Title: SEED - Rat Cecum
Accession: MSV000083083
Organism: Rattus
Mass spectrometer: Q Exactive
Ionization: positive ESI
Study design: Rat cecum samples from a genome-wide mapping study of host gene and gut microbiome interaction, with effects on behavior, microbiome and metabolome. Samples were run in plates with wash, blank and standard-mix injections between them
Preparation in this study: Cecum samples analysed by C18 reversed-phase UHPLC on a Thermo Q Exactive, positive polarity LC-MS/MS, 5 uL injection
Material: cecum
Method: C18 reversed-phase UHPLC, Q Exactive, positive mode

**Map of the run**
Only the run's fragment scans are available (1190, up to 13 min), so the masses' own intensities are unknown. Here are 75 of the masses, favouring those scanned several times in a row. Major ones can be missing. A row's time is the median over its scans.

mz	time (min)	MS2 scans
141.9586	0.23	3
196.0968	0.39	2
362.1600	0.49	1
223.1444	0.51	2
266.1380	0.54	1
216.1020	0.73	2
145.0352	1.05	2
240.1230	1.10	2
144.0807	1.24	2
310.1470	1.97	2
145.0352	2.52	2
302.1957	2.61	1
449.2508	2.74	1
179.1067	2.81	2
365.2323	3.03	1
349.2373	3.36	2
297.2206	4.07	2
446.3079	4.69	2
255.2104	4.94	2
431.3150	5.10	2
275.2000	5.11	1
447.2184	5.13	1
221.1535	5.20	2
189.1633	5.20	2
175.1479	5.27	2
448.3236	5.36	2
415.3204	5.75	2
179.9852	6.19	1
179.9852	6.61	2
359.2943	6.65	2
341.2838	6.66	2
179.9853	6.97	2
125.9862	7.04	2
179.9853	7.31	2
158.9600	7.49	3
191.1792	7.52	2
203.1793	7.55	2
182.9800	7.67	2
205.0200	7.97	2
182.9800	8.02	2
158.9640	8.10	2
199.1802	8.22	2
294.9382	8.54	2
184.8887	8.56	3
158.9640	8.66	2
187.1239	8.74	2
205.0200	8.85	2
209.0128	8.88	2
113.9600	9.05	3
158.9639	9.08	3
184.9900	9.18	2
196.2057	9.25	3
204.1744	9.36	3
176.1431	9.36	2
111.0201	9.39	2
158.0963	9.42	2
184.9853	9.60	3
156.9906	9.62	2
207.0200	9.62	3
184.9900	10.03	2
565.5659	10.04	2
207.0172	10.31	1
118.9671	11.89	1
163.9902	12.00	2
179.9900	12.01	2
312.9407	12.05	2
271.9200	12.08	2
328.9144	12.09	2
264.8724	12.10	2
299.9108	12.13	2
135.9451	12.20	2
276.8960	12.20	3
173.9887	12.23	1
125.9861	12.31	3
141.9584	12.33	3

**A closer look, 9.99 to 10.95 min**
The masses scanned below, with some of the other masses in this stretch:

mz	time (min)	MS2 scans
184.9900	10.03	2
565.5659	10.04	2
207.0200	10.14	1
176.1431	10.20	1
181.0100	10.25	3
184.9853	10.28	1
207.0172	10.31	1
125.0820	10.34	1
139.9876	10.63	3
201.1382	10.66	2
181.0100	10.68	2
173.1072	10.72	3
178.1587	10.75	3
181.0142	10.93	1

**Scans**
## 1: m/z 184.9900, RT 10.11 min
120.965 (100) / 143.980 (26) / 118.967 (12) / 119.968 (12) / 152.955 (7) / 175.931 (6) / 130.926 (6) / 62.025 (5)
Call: Likely inorganic or metal-containing ion. Confidence 0.80.

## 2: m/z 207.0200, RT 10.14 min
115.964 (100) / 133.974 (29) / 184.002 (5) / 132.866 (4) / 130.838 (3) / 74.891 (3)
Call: Likely inorganic or metal-containing ion. A better scan would help confirm this. Confidence 0.78.

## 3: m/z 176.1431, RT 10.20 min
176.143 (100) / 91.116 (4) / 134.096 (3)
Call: Ion formula C12H18N+; adduct and structure open. A better scan would help confirm this.

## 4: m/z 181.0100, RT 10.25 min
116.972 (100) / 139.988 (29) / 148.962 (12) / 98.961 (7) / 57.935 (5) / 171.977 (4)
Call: Likely inorganic or metal-containing ion. Confidence 0.80.

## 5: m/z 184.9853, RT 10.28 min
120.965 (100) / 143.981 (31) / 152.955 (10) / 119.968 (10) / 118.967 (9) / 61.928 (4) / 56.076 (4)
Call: Likely inorganic or metal-containing ion. Confidence 0.80.

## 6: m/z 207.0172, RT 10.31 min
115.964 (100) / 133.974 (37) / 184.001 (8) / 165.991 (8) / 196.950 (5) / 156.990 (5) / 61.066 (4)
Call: Likely inorganic or metal-containing ion. A better scan would help confirm this. Confidence 0.78.

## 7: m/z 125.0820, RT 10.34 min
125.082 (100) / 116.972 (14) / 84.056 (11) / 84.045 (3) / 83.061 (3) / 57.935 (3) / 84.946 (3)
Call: Ion formula C5H9N4+; adduct and structure open.

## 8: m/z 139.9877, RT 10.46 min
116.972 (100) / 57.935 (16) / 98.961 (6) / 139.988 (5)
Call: Likely inorganic or metal-containing ion. Confidence 0.80.

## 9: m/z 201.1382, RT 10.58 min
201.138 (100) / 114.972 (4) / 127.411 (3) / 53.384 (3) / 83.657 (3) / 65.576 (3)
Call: Ion formula probably C13H17N2+. A better scan would help confirm this.

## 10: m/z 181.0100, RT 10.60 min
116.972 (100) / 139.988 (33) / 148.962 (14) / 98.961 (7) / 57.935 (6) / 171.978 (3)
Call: Likely inorganic or metal-containing ion. Confidence 0.80.

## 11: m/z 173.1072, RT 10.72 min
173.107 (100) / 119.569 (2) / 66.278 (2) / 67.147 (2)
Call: Ion formula C11H13N2+; adduct and structure open. A better scan would help confirm this.

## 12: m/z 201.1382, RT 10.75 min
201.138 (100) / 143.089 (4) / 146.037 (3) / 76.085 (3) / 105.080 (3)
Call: Ion formula C13H17N2+; adduct and structure open. A better scan would help confirm this.

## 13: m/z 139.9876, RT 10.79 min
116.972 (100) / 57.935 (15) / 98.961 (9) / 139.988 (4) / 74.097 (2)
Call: Likely inorganic or metal-containing ion. Confidence 0.80.

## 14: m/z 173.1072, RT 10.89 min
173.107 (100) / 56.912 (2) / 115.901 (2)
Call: Ion formula probably C11H13N2+. A better scan would help confirm this.

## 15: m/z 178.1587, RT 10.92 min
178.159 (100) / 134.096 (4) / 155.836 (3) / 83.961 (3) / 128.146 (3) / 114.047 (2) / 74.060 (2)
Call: Ion C12H20N+, likely [M+H]+ of C12H19N; structure open.

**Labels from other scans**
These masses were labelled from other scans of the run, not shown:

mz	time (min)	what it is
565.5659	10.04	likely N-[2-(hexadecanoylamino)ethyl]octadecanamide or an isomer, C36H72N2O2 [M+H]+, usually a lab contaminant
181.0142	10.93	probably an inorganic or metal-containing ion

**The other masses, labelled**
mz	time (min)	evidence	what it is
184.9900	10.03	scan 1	probably an inorganic or metal-containing ion
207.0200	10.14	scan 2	probably an inorganic or metal-containing ion
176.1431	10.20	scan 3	probably C12H18N+
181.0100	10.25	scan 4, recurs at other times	probably an inorganic or metal-containing ion (perhaps background, or a peak's tail)
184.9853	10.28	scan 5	probably an inorganic or metal-containing ion
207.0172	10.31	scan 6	probably an inorganic or metal-containing ion
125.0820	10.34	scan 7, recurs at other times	probably C5H9N4+ (perhaps background, or a peak's tail)
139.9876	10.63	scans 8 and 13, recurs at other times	probably an inorganic or metal-containing ion (perhaps background, or a peak's tail)
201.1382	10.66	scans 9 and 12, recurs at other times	tentatively C13H17N2+ (perhaps background, or a peak's tail)
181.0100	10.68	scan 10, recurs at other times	probably an inorganic or metal-containing ion (perhaps background, or a peak's tail)
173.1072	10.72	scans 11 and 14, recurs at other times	probably C11H13N2+ (perhaps background, or a peak's tail)
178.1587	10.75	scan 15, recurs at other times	probably C12H19N [M+H]+ (perhaps background, or a peak's tail)